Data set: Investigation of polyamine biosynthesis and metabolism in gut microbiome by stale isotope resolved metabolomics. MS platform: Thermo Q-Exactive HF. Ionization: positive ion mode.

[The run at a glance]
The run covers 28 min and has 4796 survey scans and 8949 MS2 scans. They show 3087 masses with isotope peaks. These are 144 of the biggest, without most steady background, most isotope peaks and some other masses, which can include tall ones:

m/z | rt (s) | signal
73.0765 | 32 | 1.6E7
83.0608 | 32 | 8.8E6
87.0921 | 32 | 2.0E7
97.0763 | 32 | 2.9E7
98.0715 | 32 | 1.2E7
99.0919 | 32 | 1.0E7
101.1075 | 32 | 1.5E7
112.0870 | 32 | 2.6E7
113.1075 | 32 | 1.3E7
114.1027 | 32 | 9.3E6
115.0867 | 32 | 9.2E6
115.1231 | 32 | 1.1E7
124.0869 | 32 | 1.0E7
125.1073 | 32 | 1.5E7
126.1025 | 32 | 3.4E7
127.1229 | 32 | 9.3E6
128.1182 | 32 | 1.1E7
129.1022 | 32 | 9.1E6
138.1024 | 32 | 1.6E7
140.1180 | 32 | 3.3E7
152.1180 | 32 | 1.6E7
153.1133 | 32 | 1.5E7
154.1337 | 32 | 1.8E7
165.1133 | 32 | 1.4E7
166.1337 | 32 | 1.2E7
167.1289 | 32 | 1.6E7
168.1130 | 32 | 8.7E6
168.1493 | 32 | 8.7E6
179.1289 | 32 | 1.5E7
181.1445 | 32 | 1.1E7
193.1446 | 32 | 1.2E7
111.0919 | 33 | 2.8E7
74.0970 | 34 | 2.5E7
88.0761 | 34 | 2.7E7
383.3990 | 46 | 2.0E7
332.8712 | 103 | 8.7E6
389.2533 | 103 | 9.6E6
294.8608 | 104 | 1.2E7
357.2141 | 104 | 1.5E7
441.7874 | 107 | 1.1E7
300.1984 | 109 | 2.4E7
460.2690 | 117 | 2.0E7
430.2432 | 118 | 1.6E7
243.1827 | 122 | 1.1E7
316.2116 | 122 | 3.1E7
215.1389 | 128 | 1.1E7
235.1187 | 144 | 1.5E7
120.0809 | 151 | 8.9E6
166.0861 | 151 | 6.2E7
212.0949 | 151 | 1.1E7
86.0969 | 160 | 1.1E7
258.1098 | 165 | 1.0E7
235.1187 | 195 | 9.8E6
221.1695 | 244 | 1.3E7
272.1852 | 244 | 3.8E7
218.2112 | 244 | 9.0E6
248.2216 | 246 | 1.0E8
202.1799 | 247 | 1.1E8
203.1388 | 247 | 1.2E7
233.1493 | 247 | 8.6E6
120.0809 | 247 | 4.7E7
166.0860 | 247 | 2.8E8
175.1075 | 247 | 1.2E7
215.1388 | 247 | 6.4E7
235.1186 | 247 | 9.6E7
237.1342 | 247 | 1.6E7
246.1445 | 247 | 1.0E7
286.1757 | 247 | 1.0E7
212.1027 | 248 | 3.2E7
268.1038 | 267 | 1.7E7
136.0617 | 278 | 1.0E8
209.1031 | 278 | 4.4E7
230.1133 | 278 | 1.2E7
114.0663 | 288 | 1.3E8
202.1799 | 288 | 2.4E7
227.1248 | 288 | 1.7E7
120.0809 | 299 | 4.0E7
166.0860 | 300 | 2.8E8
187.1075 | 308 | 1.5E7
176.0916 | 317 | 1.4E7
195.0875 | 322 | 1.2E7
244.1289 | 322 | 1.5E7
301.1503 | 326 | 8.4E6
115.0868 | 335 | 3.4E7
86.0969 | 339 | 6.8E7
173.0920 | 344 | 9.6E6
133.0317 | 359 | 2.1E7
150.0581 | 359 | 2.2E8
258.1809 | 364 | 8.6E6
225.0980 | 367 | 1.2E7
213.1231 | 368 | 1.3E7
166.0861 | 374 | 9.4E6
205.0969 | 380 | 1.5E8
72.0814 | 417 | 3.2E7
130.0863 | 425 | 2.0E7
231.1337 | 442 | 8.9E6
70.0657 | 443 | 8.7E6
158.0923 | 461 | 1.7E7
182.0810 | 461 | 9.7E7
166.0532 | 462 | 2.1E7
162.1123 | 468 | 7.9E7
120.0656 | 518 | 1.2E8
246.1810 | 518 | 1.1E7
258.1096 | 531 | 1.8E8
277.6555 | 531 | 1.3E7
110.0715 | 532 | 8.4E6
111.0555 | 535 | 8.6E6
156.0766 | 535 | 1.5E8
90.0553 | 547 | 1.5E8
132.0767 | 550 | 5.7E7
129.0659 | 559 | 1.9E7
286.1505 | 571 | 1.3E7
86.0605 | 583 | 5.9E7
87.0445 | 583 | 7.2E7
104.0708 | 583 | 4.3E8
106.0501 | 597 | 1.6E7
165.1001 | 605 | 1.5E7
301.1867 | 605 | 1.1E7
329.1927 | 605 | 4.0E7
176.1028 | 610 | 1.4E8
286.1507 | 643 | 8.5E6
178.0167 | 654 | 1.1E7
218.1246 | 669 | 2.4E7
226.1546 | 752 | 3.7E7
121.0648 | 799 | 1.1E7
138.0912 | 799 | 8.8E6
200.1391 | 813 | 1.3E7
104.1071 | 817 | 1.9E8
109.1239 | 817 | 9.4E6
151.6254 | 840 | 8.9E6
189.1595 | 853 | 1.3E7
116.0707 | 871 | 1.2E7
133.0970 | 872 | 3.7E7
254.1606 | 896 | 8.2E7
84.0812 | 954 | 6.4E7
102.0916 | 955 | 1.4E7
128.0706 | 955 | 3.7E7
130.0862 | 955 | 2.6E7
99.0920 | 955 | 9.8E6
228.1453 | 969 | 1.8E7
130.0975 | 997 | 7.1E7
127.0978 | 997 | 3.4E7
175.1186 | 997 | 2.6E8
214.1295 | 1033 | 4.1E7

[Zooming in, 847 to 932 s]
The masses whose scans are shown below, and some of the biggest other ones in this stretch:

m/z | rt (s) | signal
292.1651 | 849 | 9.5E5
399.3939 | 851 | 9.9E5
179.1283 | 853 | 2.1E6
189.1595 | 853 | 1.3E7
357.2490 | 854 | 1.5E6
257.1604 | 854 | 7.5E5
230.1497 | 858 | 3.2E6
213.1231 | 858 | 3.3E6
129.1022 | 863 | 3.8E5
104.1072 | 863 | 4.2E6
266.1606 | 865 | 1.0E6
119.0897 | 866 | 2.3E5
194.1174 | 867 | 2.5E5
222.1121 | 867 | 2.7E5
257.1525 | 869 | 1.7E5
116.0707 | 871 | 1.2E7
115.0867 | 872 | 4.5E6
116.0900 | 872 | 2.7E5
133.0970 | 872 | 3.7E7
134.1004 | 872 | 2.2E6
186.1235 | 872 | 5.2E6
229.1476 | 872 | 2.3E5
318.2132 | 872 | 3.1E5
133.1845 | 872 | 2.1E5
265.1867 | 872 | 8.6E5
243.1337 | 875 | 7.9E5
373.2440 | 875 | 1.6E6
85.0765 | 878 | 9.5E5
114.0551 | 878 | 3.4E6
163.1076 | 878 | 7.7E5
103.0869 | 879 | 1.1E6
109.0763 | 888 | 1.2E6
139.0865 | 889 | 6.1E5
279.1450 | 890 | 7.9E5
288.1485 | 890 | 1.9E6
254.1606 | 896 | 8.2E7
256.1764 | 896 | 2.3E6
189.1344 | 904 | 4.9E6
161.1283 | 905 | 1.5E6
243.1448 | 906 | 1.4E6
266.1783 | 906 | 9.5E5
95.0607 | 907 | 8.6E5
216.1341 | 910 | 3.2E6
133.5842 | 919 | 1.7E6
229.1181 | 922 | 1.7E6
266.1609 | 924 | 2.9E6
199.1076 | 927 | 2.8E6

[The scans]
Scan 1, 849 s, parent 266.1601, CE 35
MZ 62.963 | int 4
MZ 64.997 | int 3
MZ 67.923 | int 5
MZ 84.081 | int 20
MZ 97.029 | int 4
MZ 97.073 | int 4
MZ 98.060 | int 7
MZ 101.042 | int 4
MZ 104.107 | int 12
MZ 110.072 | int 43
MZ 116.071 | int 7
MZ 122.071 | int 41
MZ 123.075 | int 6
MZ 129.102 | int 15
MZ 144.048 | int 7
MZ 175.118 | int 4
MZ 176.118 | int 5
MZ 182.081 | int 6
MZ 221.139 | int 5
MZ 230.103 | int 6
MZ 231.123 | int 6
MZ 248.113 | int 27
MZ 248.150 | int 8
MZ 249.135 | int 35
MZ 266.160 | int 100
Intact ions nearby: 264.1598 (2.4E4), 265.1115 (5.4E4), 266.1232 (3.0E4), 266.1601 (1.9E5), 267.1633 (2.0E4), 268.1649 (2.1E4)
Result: Neutral losses: NH3 to 249.135, H2O to 248.150, H2O + NH3 to 231.123, C6H10O5 to 104.107. Small ions: 129.102 C6H13N2O+, 122.071 C6H8N3+, 116.071 C5H10NO2+, 110.072 C5H8N3+, 104.107 C5H14NO+, 84.081 C5H10N+. Tentative formulas, best first: C12H20N5O2+ 0.47. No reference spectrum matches.

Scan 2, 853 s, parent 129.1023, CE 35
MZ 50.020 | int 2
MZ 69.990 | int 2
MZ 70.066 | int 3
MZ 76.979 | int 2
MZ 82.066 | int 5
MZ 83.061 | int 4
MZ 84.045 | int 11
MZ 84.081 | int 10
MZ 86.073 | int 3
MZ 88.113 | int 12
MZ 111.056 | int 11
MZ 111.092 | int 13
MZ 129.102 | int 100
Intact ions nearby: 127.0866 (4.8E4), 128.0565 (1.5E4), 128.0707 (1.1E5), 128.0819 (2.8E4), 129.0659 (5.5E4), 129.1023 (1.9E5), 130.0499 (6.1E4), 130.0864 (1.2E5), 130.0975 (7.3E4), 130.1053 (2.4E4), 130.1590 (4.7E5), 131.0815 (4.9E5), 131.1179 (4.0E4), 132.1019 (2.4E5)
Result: Composition C6H13N2O+; not identified further. May be an in-source fragment.
Annotated peaks:
129.102 = C6H13N2O+ (precursor)
111.092 = C6H11N2+ (H2O lost)
84.081 = C5H10N+ (CH3NO lost)
84.045 = C4H6NO+ (C2H7N lost)
83.061 = C4H7N2+ (C2H6O lost)
82.066 = C5H8N+ (CH5NO lost)
70.066 = C4H8N+ (C2H5NO lost)

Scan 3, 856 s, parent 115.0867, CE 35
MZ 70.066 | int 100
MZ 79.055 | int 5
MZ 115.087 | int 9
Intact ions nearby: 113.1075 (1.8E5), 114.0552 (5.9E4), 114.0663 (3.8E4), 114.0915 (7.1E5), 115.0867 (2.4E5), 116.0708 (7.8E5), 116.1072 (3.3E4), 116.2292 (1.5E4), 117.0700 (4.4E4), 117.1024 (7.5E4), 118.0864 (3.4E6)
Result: Ion C5H11N2O+, likely [M+H]+ of C5H10N2O; structure open.
Ranked candidates:
3-aminopiperidin-2-one, NC1CCCNC1=O as [M+H]+ 23%
Ornithine, NCCCC(N)C(=O)O as [M+H-H2O]+ 18%
prolinamide, NC(=O)C1CCCN1 as [M+H]+ 11%
none of these 48%
Annotated peaks:
115.087 = C5H11N2O+ (precursor)
70.066 = C4H8N+ (CH3NO lost)

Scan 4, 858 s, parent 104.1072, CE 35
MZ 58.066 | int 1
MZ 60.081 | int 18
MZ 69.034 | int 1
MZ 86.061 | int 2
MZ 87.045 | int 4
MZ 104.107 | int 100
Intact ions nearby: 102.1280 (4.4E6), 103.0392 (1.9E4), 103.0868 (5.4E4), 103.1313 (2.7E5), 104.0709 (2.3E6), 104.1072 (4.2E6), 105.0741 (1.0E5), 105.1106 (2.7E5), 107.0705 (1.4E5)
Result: C5H14NO, seen as [M]+; assigned to Choline, C[N+](C)(C)CCO. Class: Organonitrogen compounds.
Ranked candidates for C5H14NO [M]+:
Choline, C[N+](C)(C)CCO 91%
none of these 9%
Annotated peaks:
104.107 = C5H14NO+ (precursor)
60.081 = C3H10N+ protonated trimethylamine
58.066 = C3H8N+ dimethyliminium

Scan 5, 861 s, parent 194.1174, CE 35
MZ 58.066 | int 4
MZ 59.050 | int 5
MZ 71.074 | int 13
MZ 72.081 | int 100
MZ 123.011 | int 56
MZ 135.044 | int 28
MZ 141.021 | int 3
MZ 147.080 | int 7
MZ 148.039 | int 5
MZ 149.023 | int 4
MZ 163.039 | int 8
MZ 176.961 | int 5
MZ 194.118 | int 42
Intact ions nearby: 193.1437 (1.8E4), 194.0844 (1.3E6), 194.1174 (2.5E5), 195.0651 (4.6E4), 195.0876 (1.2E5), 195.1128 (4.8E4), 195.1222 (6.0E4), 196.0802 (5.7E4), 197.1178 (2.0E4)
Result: Composition C11H16NO2+; not identified further.
Annotated peaks:
194.118 = C11H16NO2+ (precursor)
147.080 = C10H11O+ (CH5NO lost)
135.044 = C8H7O2+ (C3H9N lost)
72.081 = C4H10N+
59.050 = C3H7O+
58.066 = C3H8N+

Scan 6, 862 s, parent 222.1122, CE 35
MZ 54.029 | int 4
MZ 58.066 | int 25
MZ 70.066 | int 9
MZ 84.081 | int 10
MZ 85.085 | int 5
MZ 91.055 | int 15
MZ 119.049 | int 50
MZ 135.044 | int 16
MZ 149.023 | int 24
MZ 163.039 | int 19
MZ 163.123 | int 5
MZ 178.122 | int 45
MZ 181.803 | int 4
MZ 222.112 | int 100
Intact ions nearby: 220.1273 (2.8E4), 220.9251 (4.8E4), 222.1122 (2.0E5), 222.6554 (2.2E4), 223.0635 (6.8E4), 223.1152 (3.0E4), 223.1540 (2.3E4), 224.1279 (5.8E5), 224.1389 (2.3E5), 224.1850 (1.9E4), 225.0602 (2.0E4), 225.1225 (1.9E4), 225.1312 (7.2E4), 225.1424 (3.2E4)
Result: Composition C12H16NO3+; not identified further.
Ranked candidates for C12H16NO3 [M]+:
C[N+](C)(C)CC(=O)c1ccc(C(=O)O)cc1 (in silico) 9%
C[N+](C)(C)C(C(=O)O)C(=O)c1ccccc1 (in silico) 7%
none of these 84%
Annotated peaks:
222.112 = C12H16NO3+ (precursor)
178.122 = C11H16NO+ (CO2 lost)
163.039 = C9H7O3+ (C3H9N lost)
149.023 = C8H5O3+ (C4H11N lost)
135.044 = C8H7O2+ (C4H9NO lost)
119.049 = C8H7O+
91.055 = C7H7+
84.081 = C5H10N+
70.066 = C4H8N+
58.066 = C3H8N+

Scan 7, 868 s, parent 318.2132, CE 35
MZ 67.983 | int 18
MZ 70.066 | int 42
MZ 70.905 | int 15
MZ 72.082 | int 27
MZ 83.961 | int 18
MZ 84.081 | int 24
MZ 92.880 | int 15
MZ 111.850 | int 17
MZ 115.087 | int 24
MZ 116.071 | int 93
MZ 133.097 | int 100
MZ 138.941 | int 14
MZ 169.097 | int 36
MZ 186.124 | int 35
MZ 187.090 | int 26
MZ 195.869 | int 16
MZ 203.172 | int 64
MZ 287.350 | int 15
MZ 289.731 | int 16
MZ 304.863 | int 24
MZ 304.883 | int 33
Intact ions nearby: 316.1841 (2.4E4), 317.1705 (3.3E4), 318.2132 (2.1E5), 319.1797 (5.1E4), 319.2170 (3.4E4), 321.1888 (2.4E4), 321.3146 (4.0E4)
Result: Small ions: 133.097 C5H13N2O2+, 116.071 C5H10NO2+, 115.087 C5H11N2O+, 84.081 C5H10N+, 72.082 C4H10N+, 70.066 C4H8N+. Formula: undetermined. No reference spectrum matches.

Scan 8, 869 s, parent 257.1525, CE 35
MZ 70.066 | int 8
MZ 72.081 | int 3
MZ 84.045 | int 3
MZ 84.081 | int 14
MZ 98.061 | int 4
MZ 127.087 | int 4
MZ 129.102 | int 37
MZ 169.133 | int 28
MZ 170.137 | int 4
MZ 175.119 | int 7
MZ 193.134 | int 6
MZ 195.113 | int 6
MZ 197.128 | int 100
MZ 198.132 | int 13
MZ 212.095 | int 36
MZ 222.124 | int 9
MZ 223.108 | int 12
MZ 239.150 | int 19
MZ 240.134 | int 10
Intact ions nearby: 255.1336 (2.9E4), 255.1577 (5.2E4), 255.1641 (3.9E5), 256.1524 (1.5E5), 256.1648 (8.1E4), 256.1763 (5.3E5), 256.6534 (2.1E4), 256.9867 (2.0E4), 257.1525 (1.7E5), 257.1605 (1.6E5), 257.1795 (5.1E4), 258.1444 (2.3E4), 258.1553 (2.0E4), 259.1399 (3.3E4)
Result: Neutral losses: C2H7N to 212.095. Small ions: 84.081 C5H10N+, 70.066 C4H8N+. Formula: undetermined. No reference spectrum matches. The spectrum may be mixed.

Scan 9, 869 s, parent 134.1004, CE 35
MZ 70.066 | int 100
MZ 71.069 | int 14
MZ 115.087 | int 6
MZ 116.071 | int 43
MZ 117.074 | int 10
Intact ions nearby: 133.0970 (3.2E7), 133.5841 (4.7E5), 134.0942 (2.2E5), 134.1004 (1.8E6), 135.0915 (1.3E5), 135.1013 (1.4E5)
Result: Likely Ornithine, NCCCC(N)C(=O)O (C5H12N2O2, [M+H]+). What was isolated is the M+1 isotope of that ion.

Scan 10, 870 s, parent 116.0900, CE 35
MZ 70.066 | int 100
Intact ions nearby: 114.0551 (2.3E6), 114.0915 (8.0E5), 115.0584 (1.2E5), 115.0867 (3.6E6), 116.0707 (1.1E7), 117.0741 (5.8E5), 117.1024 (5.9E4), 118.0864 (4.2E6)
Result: Ion C5H11N2O+, likely [M+H]+ of C5H10N2O; structure open. What was isolated is the M+1 isotope of that ion. The spectrum may be mixed.

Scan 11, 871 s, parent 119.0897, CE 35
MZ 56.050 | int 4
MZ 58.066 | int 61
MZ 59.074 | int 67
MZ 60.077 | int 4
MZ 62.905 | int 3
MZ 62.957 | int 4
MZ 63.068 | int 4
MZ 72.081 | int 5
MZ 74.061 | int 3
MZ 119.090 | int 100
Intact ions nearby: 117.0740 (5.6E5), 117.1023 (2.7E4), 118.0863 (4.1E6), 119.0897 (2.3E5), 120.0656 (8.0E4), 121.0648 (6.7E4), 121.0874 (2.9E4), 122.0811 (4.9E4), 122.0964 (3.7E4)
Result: Formula: undetermined. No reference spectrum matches.

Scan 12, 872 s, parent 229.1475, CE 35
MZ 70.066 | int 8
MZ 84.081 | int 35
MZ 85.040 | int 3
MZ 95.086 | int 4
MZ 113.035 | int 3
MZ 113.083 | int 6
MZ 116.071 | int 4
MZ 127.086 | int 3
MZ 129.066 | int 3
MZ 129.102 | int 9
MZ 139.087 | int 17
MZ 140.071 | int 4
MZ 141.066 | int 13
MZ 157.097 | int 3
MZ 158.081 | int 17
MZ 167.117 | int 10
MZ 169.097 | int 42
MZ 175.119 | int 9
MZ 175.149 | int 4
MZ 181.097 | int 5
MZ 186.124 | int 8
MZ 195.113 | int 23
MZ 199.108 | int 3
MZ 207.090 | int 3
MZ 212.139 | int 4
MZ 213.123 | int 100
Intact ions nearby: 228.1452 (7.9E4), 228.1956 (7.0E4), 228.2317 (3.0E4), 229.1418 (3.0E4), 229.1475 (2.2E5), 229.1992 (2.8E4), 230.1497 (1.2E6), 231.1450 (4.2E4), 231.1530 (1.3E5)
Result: Small ions: 113.083 C4H9N4+, 84.081 C5H10N+, 70.066 C4H8N+. Formula: undetermined. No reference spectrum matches.

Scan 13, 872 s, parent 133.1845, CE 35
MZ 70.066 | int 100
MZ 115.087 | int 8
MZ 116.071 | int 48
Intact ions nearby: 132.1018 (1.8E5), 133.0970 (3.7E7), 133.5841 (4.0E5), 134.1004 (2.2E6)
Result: Formula: undetermined. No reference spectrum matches. The spectrum may be mixed.

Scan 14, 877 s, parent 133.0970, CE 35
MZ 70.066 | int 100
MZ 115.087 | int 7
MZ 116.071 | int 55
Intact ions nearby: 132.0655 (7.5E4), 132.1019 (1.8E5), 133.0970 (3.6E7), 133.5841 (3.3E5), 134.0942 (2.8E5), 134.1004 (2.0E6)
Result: Composition C5H13N2O2+; not identified further. Class: Carboxylic acids and derivatives. May be an in-source fragment.
Annotated peaks:
116.071 = C5H10NO2+ (NH3 lost)
115.087 = C5H11N2O+ (H2O lost)
70.066 = C4H8N+ (CH5NO2 lost)

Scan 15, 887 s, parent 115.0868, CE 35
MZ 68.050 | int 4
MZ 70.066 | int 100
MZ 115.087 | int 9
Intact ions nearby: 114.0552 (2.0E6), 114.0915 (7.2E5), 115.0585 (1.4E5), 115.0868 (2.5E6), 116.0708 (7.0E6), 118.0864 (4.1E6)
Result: Elutes with scan 14, and together they fit one molecule, C5H12N2O2, as [M+H]+ there and [M+H-H2O]+ here. That would make the ion C5H11N2O+.
Ranked candidates:
3-aminopiperidin-2-one, NC1CCCNC1=O as [M+H]+ 23%
Ornithine, NCCCC(N)C(=O)O as [M+H-H2O]+ 18%
prolinamide, NC(=O)C1CCCN1 as [M+H]+ 11%
none of these 48%
Annotated peaks:
115.087 = C5H11N2O+ (precursor)
70.066 = C4H8N+ (CH3NO lost)

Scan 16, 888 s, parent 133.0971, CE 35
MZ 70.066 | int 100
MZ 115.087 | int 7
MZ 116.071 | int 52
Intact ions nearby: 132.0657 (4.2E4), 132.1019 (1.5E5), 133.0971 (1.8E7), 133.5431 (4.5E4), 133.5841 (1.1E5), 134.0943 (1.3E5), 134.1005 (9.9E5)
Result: Composition C5H13N2O2+; not identified further. Class: Carboxylic acids and derivatives.
Annotated peaks:
116.071 = C5H10NO2+ (NH3 lost)
115.087 = C5H11N2O+ (H2O lost)
70.066 = C4H8N+ (CH5NO2 lost)

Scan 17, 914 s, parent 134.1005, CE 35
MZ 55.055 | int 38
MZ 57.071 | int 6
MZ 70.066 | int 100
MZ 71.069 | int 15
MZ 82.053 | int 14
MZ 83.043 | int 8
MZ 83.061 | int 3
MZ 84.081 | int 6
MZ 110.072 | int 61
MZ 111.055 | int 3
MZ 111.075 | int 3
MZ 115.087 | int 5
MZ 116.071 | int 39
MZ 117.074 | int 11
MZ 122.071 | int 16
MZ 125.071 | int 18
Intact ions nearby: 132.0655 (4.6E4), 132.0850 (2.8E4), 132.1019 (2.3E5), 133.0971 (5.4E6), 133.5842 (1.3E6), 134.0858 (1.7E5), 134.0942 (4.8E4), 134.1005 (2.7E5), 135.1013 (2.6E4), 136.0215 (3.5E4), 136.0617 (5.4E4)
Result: Likely Ornithine, NCCCC(N)C(=O)O (C5H12N2O2, [M+H]+). Class: Carboxylic acids and derivatives. What was isolated is the M+1 isotope of that ion. The spectrum may be mixed.

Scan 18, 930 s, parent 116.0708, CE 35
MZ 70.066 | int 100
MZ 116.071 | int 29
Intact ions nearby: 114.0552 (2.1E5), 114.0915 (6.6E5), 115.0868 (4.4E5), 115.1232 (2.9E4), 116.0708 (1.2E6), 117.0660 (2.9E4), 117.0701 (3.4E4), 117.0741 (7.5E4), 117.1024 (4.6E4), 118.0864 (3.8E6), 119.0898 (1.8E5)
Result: This mass peaks at the same time as that of scan 14, and together they fit one molecule, C5H12N2O2, as [M+H]+ there and [M+H-NH3]+ here. The ion is then C5H10NO2+.
Annotated peaks:
116.071 = C5H10NO2+ (precursor)
70.066 = C4H8N+ (CH2O2 lost)

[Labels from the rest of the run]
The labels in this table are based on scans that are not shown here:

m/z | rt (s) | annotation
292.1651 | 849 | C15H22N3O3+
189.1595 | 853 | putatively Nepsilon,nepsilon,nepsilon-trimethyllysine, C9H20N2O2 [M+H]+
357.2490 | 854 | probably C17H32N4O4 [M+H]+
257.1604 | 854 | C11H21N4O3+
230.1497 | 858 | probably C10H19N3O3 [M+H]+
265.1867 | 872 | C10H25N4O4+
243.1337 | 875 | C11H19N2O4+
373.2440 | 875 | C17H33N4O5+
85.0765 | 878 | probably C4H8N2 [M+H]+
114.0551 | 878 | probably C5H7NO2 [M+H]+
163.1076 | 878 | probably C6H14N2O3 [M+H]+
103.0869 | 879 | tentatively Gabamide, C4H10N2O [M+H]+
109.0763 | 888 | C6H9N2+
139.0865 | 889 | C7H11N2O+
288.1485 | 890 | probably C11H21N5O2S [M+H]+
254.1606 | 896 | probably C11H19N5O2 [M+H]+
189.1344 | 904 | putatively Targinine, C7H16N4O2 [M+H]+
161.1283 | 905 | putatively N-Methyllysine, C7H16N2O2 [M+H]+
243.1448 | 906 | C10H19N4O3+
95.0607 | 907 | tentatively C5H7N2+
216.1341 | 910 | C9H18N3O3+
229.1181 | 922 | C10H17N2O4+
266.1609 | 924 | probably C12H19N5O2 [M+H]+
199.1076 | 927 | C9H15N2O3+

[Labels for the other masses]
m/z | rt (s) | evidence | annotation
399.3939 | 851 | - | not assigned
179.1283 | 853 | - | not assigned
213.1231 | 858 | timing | probably [M+H-NH3]+ of the molecule that gives 230.1497 (C10H19N3O3)
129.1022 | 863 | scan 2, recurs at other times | C6H13N2O+ (perhaps background, or a peak's tail)
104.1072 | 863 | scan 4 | Choline, C5H14NO [M]+
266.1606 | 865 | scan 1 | not assigned
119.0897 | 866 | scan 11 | not assigned
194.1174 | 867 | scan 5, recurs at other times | C11H16NO2+ (perhaps background, or a peak's tail)
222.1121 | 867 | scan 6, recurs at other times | C12H16NO3+ (perhaps background, or a peak's tail)
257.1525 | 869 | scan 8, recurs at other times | not assigned (perhaps background, or a peak's tail)
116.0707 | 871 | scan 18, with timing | probably [M+H-NH3]+ of the molecule that gives 133.0970 (C5H12N2O2)
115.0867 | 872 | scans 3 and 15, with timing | probably [M+H-H2O]+ of the molecule that gives 133.0970 (C5H12N2O2)
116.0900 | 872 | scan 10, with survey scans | probably an isotope peak of 115.0867
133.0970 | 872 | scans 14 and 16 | C5H13N2O2+, which with 115.0867 and 116.0707 fits [M+H]+ of C5H12N2O2
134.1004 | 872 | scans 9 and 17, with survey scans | probably an isotope peak of 133.0970
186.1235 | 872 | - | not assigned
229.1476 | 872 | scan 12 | not assigned
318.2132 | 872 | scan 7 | not assigned
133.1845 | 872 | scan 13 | not assigned
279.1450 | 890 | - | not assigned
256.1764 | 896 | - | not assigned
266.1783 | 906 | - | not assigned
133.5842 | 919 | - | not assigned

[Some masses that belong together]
- At 858 s, 2 masses probably come from one molecule, C10H19N3O3: 230.1497 [M+H]+ and 213.1231 [M+H-NH3]+.
- At 872 s, 3 masses probably come from one molecule, C5H12N2O2: 133.0970 [M+H]+, 115.0867 [M+H-H2O]+ and 116.0707 [M+H-NH3]+.